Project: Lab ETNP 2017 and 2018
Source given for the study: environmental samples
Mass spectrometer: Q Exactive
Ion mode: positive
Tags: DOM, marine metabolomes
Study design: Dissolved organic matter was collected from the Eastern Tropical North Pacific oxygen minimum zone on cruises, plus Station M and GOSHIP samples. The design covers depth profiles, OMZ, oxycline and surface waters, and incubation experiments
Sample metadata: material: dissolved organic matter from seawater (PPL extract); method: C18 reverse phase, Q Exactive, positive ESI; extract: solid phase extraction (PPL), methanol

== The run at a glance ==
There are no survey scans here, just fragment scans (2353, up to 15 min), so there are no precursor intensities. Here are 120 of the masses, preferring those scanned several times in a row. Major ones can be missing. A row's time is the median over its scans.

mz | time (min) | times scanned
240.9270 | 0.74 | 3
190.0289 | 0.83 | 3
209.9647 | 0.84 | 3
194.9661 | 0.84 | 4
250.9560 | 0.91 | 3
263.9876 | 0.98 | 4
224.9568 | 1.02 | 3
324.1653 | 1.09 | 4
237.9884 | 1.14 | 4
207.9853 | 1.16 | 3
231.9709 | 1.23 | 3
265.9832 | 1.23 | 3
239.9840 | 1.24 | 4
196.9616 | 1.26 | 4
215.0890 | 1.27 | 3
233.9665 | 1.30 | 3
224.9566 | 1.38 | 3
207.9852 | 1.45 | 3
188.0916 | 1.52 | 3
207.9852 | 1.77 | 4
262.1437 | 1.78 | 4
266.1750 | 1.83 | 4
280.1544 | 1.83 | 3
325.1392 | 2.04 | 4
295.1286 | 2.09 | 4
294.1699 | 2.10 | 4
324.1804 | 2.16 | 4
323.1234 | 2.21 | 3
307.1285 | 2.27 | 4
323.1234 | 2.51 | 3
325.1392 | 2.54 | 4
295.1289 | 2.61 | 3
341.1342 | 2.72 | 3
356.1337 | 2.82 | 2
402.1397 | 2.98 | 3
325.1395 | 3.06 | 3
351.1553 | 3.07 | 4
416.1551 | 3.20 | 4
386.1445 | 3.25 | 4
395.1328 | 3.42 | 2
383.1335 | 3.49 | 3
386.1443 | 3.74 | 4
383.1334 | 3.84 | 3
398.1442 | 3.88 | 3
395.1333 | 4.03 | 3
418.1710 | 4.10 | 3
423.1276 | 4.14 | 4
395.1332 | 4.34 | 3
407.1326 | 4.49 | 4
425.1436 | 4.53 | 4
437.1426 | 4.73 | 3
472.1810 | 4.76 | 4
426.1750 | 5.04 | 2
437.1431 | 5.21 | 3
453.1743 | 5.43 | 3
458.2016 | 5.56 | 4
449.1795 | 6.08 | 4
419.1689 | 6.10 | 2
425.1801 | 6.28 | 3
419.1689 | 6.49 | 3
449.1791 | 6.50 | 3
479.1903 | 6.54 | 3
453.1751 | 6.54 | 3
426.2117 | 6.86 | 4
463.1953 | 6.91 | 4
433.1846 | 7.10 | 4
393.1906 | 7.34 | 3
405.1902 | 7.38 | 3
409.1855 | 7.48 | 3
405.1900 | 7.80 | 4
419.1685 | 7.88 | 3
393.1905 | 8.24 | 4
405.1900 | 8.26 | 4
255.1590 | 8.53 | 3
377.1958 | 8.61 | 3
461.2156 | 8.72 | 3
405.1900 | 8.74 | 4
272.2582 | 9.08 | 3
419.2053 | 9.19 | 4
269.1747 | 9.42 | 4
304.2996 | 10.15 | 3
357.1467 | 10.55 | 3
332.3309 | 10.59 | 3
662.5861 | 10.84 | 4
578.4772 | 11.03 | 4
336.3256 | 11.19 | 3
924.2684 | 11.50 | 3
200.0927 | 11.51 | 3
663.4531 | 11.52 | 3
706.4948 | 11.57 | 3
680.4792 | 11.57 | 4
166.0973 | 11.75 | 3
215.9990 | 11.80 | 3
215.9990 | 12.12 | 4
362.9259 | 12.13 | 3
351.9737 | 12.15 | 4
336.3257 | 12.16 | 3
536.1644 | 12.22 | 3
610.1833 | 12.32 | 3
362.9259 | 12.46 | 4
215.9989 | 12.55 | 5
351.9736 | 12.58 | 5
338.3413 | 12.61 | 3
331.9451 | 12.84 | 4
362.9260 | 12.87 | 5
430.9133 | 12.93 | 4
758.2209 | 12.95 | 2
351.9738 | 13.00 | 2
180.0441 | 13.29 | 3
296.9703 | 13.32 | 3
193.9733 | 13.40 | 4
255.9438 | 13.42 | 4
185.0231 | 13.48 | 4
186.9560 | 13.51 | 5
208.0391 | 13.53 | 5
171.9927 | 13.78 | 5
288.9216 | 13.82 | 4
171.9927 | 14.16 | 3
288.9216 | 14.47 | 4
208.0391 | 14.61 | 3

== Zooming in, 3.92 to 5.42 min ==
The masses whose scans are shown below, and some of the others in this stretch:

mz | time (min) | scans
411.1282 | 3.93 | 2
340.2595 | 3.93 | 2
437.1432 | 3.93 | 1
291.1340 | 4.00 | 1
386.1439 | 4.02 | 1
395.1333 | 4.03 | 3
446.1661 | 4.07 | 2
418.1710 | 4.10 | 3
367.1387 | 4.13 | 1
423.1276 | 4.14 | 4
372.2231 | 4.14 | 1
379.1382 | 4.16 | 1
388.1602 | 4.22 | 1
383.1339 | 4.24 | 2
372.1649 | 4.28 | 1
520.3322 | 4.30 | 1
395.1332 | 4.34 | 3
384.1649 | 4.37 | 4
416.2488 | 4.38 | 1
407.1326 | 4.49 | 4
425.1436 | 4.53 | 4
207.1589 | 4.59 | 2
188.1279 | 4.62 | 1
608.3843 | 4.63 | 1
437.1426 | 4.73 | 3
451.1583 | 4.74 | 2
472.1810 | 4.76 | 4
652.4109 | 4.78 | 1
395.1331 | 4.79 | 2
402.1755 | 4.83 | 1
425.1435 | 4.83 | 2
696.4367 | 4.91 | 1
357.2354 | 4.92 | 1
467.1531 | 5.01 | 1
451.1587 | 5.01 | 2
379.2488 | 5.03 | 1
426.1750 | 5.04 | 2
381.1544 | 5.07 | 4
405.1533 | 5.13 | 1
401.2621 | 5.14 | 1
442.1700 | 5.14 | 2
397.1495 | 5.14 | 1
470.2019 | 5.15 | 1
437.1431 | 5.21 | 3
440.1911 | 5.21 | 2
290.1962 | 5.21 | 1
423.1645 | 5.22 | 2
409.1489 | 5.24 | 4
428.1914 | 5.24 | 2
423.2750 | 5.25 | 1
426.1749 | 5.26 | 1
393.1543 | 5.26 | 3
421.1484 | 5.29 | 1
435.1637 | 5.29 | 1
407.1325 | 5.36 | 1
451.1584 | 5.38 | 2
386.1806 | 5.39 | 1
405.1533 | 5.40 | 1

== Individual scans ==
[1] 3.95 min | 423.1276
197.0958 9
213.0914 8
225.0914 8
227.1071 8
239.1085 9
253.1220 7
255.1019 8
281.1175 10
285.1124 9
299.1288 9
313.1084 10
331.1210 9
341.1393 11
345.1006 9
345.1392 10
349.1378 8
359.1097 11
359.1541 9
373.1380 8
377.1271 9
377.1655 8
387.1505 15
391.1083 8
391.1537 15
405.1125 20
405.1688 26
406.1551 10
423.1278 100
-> The ion is C20H23O10+. A better scan would help confirm this.

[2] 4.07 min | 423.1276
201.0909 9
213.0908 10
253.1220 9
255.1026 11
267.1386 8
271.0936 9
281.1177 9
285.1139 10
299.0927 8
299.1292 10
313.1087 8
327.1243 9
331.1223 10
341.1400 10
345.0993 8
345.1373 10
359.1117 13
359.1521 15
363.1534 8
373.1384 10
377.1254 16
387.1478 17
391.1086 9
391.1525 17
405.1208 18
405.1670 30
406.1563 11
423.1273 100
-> Best ion formula, uncertain: C20H23O10+. A better scan would help confirm this.

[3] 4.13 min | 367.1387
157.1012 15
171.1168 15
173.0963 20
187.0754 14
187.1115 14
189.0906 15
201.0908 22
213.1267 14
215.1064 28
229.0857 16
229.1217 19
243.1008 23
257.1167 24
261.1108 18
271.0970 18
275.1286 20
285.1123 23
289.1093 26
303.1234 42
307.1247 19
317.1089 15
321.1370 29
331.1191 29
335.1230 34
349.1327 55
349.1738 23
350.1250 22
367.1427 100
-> Losses from the precursor: CH2O2 + H2O to 303.1234, C6H12O6 to 187.0754. Low-mass fragments fit 171.1168 C13H15+, 157.1012 C12H13+. No formula scored well. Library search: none.

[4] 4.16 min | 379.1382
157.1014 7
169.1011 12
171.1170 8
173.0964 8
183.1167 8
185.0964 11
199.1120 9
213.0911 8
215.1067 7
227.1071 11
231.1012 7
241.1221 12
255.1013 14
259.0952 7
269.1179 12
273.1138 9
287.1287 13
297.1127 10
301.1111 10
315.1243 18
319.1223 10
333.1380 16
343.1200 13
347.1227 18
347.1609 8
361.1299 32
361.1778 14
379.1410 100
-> Likely formula C19H22O8 ([M+H]+, ion C19H23O8+).
Peak assignments:
- m/z 157.1014 C12H13+
- m/z 169.1011 C13H13+
- m/z 171.1170 C13H15+
- m/z 173.0964 C12H13O+
- m/z 183.1167 C14H15+
- m/z 185.0964 C13H13O+
- m/z 199.1120 C14H15O+
- m/z 213.0911 C14H13O2+
- m/z 215.1067 C14H15O2+
- m/z 227.1071 C15H15O2+
- m/z 231.1012 C14H15O3+
- m/z 241.1221 C16H17O2+
- m/z 255.1013 C16H15O3+
- m/z 269.1179 C17H17O3+
- m/z 287.1287 C17H19O4+
- m/z 297.1127 C18H17O4+
- m/z 379.1410 C19H23O8+ precursor

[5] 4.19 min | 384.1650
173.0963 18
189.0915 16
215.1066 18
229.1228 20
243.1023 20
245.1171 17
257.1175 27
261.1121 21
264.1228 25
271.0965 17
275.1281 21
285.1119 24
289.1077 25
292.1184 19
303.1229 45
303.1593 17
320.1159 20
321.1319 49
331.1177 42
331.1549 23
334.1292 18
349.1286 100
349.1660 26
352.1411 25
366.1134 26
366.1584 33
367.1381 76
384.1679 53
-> Losses from the precursor: NH3 to 367.1381, H2O + NH3 to 349.1286. No formula scored well. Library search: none.

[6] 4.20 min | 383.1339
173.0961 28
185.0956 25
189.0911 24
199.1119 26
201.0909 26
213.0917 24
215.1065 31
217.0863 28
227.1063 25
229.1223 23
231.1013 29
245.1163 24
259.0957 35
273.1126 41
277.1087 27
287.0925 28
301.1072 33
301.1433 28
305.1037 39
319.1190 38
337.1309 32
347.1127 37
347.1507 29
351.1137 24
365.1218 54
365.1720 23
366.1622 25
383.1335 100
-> Likely formula C18H22O9 ([M+H]+, ion C18H23O9+).
Peak assignments:
- m/z 173.0961 C12H13O+
- m/z 185.0956 C13H13O+
- m/z 189.0911 C12H13O2+
- m/z 199.1119 C14H15O+
- m/z 201.0909 C13H13O2+
- m/z 213.0917 C14H13O2+
- m/z 215.1065 C14H15O2+
- m/z 217.0863 C13H13O3+
- m/z 227.1063 C15H15O2+
- m/z 229.1223 C15H17O2+
- m/z 231.1013 C14H15O3+
- m/z 245.1163 C15H17O3+
- m/z 259.0957 C15H15O4+
- m/z 273.1126 C16H17O4+
- m/z 301.1072 C17H17O5+
- m/z 347.1127 C18H19O7+
- m/z 383.1335 C18H23O9+ precursor

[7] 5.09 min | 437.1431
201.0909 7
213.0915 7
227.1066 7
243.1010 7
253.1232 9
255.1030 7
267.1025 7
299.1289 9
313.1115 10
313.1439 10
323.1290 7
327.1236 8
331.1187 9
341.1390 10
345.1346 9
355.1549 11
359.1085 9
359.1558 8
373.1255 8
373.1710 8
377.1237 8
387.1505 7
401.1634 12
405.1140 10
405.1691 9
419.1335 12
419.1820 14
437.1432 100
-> Likely formula C21H24O10 ([M+H]+, ion C21H25O10+). A better scan would help confirm this.
Peak assignments:
- m/z 201.0909 C13H13O2+
- m/z 213.0915 C14H13O2+
- m/z 227.1066 C15H15O2+
- m/z 243.1010 C15H15O3+
- m/z 253.1232 C17H17O2+
- m/z 267.1025 C17H15O3+
- m/z 313.1439 C19H21O4+
- m/z 327.1236 C19H19O5+
- m/z 331.1187 C18H19O6+
- m/z 341.1390 C20H21O5+
- m/z 377.1237 C19H21O8+
- m/z 419.1335 C21H23O9+
- m/z 437.1432 C21H25O10+ precursor

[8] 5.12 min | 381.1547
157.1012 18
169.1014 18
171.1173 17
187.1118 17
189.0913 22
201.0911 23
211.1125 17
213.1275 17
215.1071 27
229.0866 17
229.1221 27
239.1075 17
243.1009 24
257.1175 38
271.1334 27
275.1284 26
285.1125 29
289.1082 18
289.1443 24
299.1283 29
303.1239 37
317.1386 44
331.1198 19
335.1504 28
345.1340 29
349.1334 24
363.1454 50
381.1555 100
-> Likely formula C19H24O8 ([M+H]+, ion C19H25O8+).
Peak assignments:
- m/z 157.1012 C12H13+
- m/z 169.1014 C13H13+
- m/z 171.1173 C13H15+
- m/z 187.1118 C13H15O+
- m/z 189.0913 C12H13O2+
- m/z 201.0911 C13H13O2+
- m/z 211.1125 C15H15O+
- m/z 213.1275 C15H17O+
- m/z 215.1071 C14H15O2+
- m/z 229.0866 C14H13O3+
- m/z 229.1221 C15H17O2+
- m/z 239.1075 C16H15O2+
- m/z 243.1009 C15H15O3+
- m/z 257.1175 C16H17O3+
- m/z 271.1334 C17H19O3+
- m/z 275.1284 C16H19O4+
- m/z 285.1125 C17H17O4+
- m/z 289.1443 C17H21O4+
- m/z 299.1283 C18H19O4+
- m/z 317.1386 C18H21O5+
- m/z 345.1340 C19H21O6+
- m/z 381.1555 C19H25O8+ precursor

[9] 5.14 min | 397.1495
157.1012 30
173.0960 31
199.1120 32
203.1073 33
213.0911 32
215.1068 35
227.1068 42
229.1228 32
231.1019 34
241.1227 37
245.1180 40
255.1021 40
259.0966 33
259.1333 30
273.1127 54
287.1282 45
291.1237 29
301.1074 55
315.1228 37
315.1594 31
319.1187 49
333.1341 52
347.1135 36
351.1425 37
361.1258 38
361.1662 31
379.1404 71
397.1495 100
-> Likely formula C19H24O9 ([M+H]+, ion C19H25O9+).
Peak assignments:
- m/z 157.1012 C12H13+
- m/z 173.0960 C12H13O+
- m/z 199.1120 C14H15O+
- m/z 203.1073 C13H15O2+
- m/z 213.0911 C14H13O2+
- m/z 215.1068 C14H15O2+
- m/z 227.1068 C15H15O2+
- m/z 229.1228 C15H17O2+
- m/z 231.1019 C14H15O3+
- m/z 241.1227 C16H17O2+
- m/z 245.1180 C15H17O3+
- m/z 255.1021 C16H15O3+
- m/z 259.0966 C15H15O4+
- m/z 259.1333 C16H19O3+
- m/z 273.1127 C16H17O4+
- m/z 287.1282 C17H19O4+
- m/z 301.1074 C17H17O5+
- m/z 315.1228 C18H19O5+
- m/z 333.1341 C18H21O6+
- m/z 347.1135 C18H19O7+
- m/z 397.1495 C19H25O9+ precursor

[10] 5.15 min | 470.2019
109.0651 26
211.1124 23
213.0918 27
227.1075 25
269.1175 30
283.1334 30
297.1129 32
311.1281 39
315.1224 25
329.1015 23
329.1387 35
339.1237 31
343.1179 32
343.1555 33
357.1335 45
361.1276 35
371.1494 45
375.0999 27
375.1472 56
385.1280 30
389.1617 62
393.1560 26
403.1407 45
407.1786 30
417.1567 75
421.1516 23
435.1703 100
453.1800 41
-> The ion is C22H32NO10+.
Peak assignments:
- m/z 109.0651 C7H9O+
- m/z 211.1124 C15H15O+
- m/z 213.0918 C14H13O2+
- m/z 227.1075 C15H15O2+
- m/z 311.1281 C19H19O4+
- m/z 329.1387 C19H21O5+
- m/z 339.1237 C20H19O5+
- m/z 343.1179 C19H19O6+
- m/z 357.1335 C20H21O6+
- m/z 361.1276 C19H21O7+
- m/z 371.1494 C21H23O6+
- m/z 385.1280 C21H21O7+
- m/z 407.1786 C17H29NO10+•

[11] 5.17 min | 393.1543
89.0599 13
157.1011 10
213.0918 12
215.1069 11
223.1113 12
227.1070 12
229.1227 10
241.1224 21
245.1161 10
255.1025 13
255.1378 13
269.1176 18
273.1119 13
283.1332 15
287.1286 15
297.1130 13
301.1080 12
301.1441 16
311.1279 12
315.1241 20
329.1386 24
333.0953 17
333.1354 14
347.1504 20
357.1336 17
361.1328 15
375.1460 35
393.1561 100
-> Best ion formula, uncertain: C20H25O8+.
Peak assignments:
- m/z 89.0599 C4H9O2+
- m/z 157.1011 C12H13+
- m/z 213.0918 C14H13O2+
- m/z 215.1069 C14H15O2+
- m/z 223.1113 C16H15O+
- m/z 227.1070 C15H15O2+
- m/z 229.1227 C15H17O2+
- m/z 241.1224 C16H17O2+
- m/z 255.1025 C16H15O3+
- m/z 255.1378 C17H19O2+
- m/z 269.1176 C17H17O3+
- m/z 273.1119 C16H17O4+
- m/z 283.1332 C18H19O3+
- m/z 287.1286 C17H19O4+
- m/z 297.1130 C18H17O4+
- m/z 301.1080 C17H17O5+
- m/z 301.1441 C18H21O4+
- m/z 311.1279 C19H19O4+
- m/z 329.1386 C19H21O5+
- m/z 357.1336 C20H21O6+
- m/z 393.1561 C20H25O8+ precursor

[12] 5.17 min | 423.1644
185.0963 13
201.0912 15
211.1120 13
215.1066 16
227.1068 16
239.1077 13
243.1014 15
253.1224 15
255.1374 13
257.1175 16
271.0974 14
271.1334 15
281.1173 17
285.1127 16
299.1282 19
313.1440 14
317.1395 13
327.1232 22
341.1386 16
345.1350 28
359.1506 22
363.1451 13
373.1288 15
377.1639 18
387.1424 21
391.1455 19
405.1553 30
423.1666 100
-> Likely formula C21H26O9 ([M+H]+, ion C21H27O9+).
Peak assignments:
- m/z 185.0963 C13H13O+
- m/z 201.0912 C13H13O2+
- m/z 211.1120 C15H15O+
- m/z 215.1066 C14H15O2+
- m/z 227.1068 C15H15O2+
- m/z 243.1014 C15H15O3+
- m/z 253.1224 C17H17O2+
- m/z 255.1374 C17H19O2+
- m/z 257.1175 C16H17O3+
- m/z 271.0974 C16H15O4+
- m/z 271.1334 C17H19O3+
- m/z 281.1173 C18H17O3+
- m/z 285.1127 C17H17O4+
- m/z 299.1282 C18H19O4+
- m/z 313.1440 C19H21O4+
- m/z 327.1232 C19H19O5+
- m/z 341.1386 C20H21O5+
- m/z 373.1288 C20H21O7+
- m/z 405.1553 C21H25O8+
- m/z 423.1666 C21H27O9+ precursor

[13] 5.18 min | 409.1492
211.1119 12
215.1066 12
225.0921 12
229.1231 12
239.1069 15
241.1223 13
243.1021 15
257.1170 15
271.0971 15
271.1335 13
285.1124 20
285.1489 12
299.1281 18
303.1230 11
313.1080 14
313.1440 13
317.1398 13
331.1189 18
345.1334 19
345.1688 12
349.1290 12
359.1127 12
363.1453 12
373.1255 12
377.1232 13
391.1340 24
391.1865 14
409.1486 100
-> Likely formula C20H24O9 ([M+H]+, ion C20H25O9+).
Peak assignments:
- m/z 211.1119 C15H15O+
- m/z 215.1066 C14H15O2+
- m/z 229.1231 C15H17O2+
- m/z 239.1069 C16H15O2+
- m/z 241.1223 C16H17O2+
- m/z 243.1021 C15H15O3+
- m/z 257.1170 C16H17O3+
- m/z 271.0971 C16H15O4+
- m/z 271.1335 C17H19O3+
- m/z 285.1124 C17H17O4+
- m/z 285.1489 C18H21O3+
- m/z 299.1281 C18H19O4+
- m/z 303.1230 C17H19O5+
- m/z 313.1080 C18H17O5+
- m/z 313.1440 C19H21O4+
- m/z 345.1334 C19H21O6+
- m/z 349.1290 C18H21O7+
- m/z 359.1127 C19H19O7+
- m/z 377.1232 C19H21O8+
- m/z 409.1486 C20H25O9+ precursor

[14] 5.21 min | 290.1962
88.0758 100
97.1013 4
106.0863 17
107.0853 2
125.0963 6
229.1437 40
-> Likely formula C14H27NO5 ([M+H]+, ion C14H28NO5+).
Peak assignments:
- m/z 88.0758 C4H10NO+
- m/z 106.0863 C4H12NO2+
- m/z 125.0963 C8H13O+
- m/z 229.1437 C12H21O4+
Possible structures for C14H27NO5 [M+H]+ (probability):
- O=C(O)CCCCCCCCC(=O)OCCNCCO (in silico) (11%)
- something else (89%)

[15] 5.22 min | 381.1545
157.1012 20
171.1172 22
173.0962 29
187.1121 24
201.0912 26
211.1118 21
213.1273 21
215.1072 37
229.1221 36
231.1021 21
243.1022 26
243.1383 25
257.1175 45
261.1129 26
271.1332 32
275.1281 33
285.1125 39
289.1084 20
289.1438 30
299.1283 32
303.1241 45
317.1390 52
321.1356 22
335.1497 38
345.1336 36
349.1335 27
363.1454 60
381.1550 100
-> Likely formula C19H24O8 ([M+H]+, ion C19H25O8+).
Peak assignments:
- m/z 157.1012 C12H13+
- m/z 171.1172 C13H15+
- m/z 173.0962 C12H13O+
- m/z 187.1121 C13H15O+
- m/z 201.0912 C13H13O2+
- m/z 211.1118 C15H15O+
- m/z 213.1273 C15H17O+
- m/z 215.1072 C14H15O2+
- m/z 229.1221 C15H17O2+
- m/z 231.1021 C14H15O3+
- m/z 243.1022 C15H15O3+
- m/z 243.1383 C16H19O2+
- m/z 257.1175 C16H17O3+
- m/z 261.1129 C15H17O4+
- m/z 271.1332 C17H19O3+
- m/z 275.1281 C16H19O4+
- m/z 285.1125 C17H17O4+
- m/z 289.1438 C17H21O4+
- m/z 299.1283 C18H19O4+
- m/z 317.1390 C18H21O5+
- m/z 335.1497 C18H23O6+
- m/z 345.1336 C19H21O6+
- m/z 381.1550 C19H25O8+ precursor

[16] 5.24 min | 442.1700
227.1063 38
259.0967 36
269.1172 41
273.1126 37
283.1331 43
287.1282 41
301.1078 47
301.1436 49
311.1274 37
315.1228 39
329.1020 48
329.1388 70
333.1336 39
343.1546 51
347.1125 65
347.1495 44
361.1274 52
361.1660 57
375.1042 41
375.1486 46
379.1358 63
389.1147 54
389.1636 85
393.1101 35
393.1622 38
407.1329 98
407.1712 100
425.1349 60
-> Likely formula C20H24O10 ([M+NH4]+, ion C20H28NO10+).
Peak assignments:
- m/z 227.1063 C15H15O2+
- m/z 259.0967 C15H15O4+
- m/z 269.1172 C17H17O3+
- m/z 273.1126 C16H17O4+
- m/z 283.1331 C18H19O3+
- m/z 287.1282 C17H19O4+
- m/z 301.1078 C17H17O5+
- m/z 301.1436 C18H21O4+
- m/z 311.1274 C19H19O4+
- m/z 315.1228 C18H19O5+
- m/z 329.1020 C18H17O6+
- m/z 329.1388 C19H21O5+
- m/z 333.1336 C18H21O6+
- m/z 347.1125 C18H19O7+
- m/z 347.1495 C19H23O6+
- m/z 361.1274 C19H21O7+
- m/z 407.1329 C20H23O9+

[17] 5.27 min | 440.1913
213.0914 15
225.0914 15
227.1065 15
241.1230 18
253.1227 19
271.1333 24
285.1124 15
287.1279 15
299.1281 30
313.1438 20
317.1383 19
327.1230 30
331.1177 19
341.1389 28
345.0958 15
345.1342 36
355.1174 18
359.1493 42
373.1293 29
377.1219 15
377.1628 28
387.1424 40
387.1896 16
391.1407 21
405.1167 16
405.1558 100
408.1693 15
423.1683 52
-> Likely formula C21H26O9 ([M+NH4]+, ion C21H30NO9+).
Peak assignments:
- m/z 213.0914 C14H13O2+
- m/z 225.0914 C15H13O2+
- m/z 227.1065 C15H15O2+
- m/z 241.1230 C16H17O2+
- m/z 271.1333 C17H19O3+
- m/z 287.1279 C17H19O4+
- m/z 299.1281 C18H19O4+
- m/z 313.1438 C19H21O4+
- m/z 317.1383 C18H21O5+
- m/z 327.1230 C19H19O5+
- m/z 331.1177 C18H19O6+
- m/z 341.1389 C20H21O5+
- m/z 345.0958 C18H17O7+
- m/z 345.1342 C19H21O6+
- m/z 355.1174 C20H19O6+
- m/z 359.1493 C20H23O6+
- m/z 373.1293 C20H21O7+
- m/z 377.1219 C19H21O8+
- m/z 387.1896 C18H29NO8+•

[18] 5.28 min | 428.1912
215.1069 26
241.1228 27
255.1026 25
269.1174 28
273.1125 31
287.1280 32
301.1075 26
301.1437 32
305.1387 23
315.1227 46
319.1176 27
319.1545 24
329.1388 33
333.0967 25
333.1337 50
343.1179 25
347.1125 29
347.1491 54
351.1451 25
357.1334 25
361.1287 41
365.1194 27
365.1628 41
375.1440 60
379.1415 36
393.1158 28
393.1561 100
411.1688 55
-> Likely formula C20H26O9 ([M+NH4]+, ion C20H30NO9+).
Peak assignments:
- m/z 215.1069 C14H15O2+
- m/z 269.1174 C17H17O3+
- m/z 287.1280 C17H19O4+
- m/z 301.1075 C17H17O5+
- m/z 301.1437 C18H21O4+
- m/z 305.1387 C17H21O5+
- m/z 315.1227 C18H19O5+
- m/z 319.1176 C17H19O6+
- m/z 319.1545 C18H23O5+
- m/z 329.1388 C19H21O5+
- m/z 333.0967 C17H17O7+
- m/z 333.1337 C18H21O6+
- m/z 343.1179 C19H19O6+
- m/z 347.1125 C18H19O7+
- m/z 347.1491 C19H23O6+
- m/z 357.1334 C20H21O6+
- m/z 361.1287 C19H21O7+
- m/z 375.1440 C20H23O7+

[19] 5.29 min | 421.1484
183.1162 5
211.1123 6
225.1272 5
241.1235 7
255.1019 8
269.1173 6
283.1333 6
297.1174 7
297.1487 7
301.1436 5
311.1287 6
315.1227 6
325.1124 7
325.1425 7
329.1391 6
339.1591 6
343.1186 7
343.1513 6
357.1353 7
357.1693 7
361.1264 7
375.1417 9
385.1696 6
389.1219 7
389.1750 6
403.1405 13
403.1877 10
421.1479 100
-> Likely formula C21H24O9 ([M+H]+, ion C21H25O9+).
Peak assignments:
- m/z 183.1162 C14H15+
- m/z 211.1123 C15H15O+
- m/z 225.1272 C16H17O+
- m/z 255.1019 C16H15O3+
- m/z 269.1173 C17H17O3+
- m/z 283.1333 C18H19O3+
- m/z 297.1487 C19H21O3+
- m/z 301.1436 C18H21O4+
- m/z 311.1287 C19H19O4+
- m/z 315.1227 C18H19O5+
- m/z 325.1425 C20H21O4+
- m/z 329.1391 C19H21O5+
- m/z 343.1186 C19H19O6+
- m/z 389.1219 C20H21O8+
- m/z 421.1479 C21H25O9+ precursor

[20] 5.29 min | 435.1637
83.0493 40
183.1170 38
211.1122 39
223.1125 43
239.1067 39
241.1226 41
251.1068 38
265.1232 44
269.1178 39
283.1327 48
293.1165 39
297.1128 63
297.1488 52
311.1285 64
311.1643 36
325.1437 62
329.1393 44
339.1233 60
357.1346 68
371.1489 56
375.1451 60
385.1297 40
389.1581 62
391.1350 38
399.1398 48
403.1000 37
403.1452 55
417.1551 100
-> Likely metal adduct ion.

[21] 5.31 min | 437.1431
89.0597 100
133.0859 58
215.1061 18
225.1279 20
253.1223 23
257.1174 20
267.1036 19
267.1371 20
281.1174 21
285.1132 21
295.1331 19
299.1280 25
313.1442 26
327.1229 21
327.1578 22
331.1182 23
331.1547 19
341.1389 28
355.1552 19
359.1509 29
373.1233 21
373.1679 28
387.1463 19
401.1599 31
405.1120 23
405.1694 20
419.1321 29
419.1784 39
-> Losses from the precursor: H2O to 419.1321. Low-mass fragments fit 133.0859 C6H13O3+, 89.0597 C4H9O2+. Commonly read as 133.0859 (polyethylene glycol unit), 89.0597 (polyethylene glycol unit), though other structures fit. No formula scored well. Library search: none.

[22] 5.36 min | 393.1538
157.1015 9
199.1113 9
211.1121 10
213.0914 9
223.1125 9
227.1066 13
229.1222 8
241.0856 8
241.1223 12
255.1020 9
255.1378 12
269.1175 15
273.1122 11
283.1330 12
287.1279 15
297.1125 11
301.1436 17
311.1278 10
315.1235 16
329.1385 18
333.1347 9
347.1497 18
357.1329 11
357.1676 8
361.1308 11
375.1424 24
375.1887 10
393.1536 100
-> Likely formula C20H24O8 ([M+H]+, ion C20H25O8+).
Peak assignments:
- m/z 157.1015 C12H13+
- m/z 199.1113 C14H15O+
- m/z 211.1121 C15H15O+
- m/z 213.0914 C14H13O2+
- m/z 223.1125 C16H15O+
- m/z 227.1066 C15H15O2+
- m/z 229.1222 C15H17O2+
- m/z 241.0856 C15H13O3+
- m/z 241.1223 C16H17O2+
- m/z 255.1020 C16H15O3+
- m/z 255.1378 C17H19O2+
- m/z 269.1175 C17H17O3+
- m/z 273.1122 C16H17O4+
- m/z 283.1330 C18H19O3+
- m/z 287.1279 C17H19O4+
- m/z 297.1125 C18H17O4+
- m/z 301.1436 C18H21O4+
- m/z 311.1278 C19H19O4+
- m/z 315.1235 C18H19O5+
- m/z 329.1385 C19H21O5+
- m/z 347.1497 C19H23O6+
- m/z 357.1329 C20H21O6+
- m/z 393.1536 C20H25O8+ precursor

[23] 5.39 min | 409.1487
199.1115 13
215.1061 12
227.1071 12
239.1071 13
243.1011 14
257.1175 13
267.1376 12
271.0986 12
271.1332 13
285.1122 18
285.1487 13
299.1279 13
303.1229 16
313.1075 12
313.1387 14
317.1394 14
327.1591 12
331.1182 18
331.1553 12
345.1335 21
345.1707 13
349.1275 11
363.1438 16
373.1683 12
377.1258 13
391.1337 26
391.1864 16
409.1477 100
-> Likely formula C20H24O9 ([M+H]+, ion C20H25O9+).
Peak assignments:
- m/z 199.1115 C14H15O+
- m/z 215.1061 C14H15O2+
- m/z 227.1071 C15H15O2+
- m/z 239.1071 C16H15O2+
- m/z 243.1011 C15H15O3+
- m/z 257.1175 C16H17O3+
- m/z 267.1376 C18H19O2+
- m/z 271.1332 C17H19O3+
- m/z 285.1122 C17H17O4+
- m/z 285.1487 C18H21O3+
- m/z 299.1279 C18H19O4+
- m/z 303.1229 C17H19O5+
- m/z 313.1075 C18H17O5+
- m/z 317.1394 C18H21O5+
- m/z 331.1182 C18H19O6+
- m/z 345.1335 C19H21O6+
- m/z 349.1275 C18H21O7+
- m/z 363.1438 C19H23O7+
- m/z 409.1477 C20H25O9+ precursor

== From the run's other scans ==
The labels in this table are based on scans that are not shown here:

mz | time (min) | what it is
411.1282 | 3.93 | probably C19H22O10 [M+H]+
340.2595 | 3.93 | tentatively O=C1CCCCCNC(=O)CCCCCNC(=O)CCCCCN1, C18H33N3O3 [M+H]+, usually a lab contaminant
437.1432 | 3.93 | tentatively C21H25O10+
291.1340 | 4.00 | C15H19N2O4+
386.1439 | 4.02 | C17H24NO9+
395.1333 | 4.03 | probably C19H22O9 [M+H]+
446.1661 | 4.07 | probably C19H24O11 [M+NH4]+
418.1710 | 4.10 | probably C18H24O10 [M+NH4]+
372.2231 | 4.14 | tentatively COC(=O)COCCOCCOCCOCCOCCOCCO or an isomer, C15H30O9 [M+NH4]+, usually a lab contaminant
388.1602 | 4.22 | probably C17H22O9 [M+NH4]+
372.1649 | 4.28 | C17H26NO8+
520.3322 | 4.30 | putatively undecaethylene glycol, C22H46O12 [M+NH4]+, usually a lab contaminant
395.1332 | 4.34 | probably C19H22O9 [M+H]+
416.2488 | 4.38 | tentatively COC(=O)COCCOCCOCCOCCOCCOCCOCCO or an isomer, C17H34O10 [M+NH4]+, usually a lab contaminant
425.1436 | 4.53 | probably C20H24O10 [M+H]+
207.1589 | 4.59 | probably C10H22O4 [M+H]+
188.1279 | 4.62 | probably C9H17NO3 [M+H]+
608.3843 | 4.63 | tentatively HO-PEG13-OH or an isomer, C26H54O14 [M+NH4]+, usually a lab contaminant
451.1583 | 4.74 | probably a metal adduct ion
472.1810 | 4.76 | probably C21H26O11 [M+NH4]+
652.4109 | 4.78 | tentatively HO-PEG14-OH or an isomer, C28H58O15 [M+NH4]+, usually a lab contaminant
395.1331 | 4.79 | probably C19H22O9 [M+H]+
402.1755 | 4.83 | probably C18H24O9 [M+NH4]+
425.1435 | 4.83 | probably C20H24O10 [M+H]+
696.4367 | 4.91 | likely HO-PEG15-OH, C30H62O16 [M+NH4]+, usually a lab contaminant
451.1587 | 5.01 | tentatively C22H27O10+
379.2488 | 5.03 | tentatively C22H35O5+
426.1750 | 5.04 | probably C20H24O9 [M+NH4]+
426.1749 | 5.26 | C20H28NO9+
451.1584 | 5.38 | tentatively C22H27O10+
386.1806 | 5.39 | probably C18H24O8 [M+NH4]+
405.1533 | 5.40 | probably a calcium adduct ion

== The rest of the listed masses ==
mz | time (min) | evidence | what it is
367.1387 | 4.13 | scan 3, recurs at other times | unknown (perhaps background, or a peak's tail)
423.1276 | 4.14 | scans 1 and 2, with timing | probably C20H23O10+, though it may just be [M+Na]+ of the molecule that gives 418.1710 (C18H24O10)
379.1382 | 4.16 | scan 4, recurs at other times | probably C19H22O8 [M+H]+ (perhaps background, or a peak's tail)
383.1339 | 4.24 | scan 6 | probably C18H22O9 [M+H]+
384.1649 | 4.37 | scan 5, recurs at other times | unknown (perhaps background, or a peak's tail)
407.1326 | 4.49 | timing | probably [M+H-H2O]+ of the molecule that gives 425.1436 (C20H24O10)
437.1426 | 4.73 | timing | probably [M+H-H2O]+ of the molecule that gives 472.1810 (C21H26O11)
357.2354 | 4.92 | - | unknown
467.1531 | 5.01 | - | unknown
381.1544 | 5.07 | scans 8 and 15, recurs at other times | probably C19H24O8 [M+H]+ (perhaps background, or a peak's tail)
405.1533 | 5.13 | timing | probably [M+H-H2O]+ of the molecule that gives 440.1911 (C21H26O9)
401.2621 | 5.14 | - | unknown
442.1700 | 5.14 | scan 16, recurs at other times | probably C20H24O10 [M+NH4]+ (perhaps background, or a peak's tail)
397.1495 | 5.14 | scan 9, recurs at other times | probably C19H24O9 [M+H]+ (perhaps background, or a peak's tail)
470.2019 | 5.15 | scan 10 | C22H32NO10+
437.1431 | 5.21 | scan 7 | probably C21H24O10 [M+H]+
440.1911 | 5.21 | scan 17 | probably C21H26O9 [M+NH4]+
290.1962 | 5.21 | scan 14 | probably C14H27NO5 [M+H]+
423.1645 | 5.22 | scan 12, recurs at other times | probably C21H26O9 [M+H]+ (perhaps background, or a peak's tail)
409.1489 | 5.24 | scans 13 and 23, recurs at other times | probably C20H24O9 [M+H]+ (perhaps background, or a peak's tail)
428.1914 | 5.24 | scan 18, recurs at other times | probably C20H26O9 [M+NH4]+ (perhaps background, or a peak's tail)
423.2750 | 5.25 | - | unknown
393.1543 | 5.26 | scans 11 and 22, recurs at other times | probably C20H24O8 [M+H]+ (perhaps background, or a peak's tail)
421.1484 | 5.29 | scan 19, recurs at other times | probably C21H24O9 [M+H]+ (perhaps background, or a peak's tail)
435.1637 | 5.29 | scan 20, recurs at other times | probably a metal adduct ion (perhaps background, or a peak's tail)
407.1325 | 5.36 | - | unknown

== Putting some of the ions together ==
- At 4.53 min, 2 masses probably come from one molecule, C20H24O10: 425.1436 [M+H]+ and 407.1326 [M+H-H2O]+.
- At 4.76 min, 2 masses probably come from one molecule, C21H26O11: 472.1810 [M+NH4]+ and 437.1426 [M+H-H2O]+.
- At 5.21 min, 2 masses probably come from one molecule, C21H26O9: 440.1911 [M+NH4]+ and 405.1533 [M+H-H2O]+.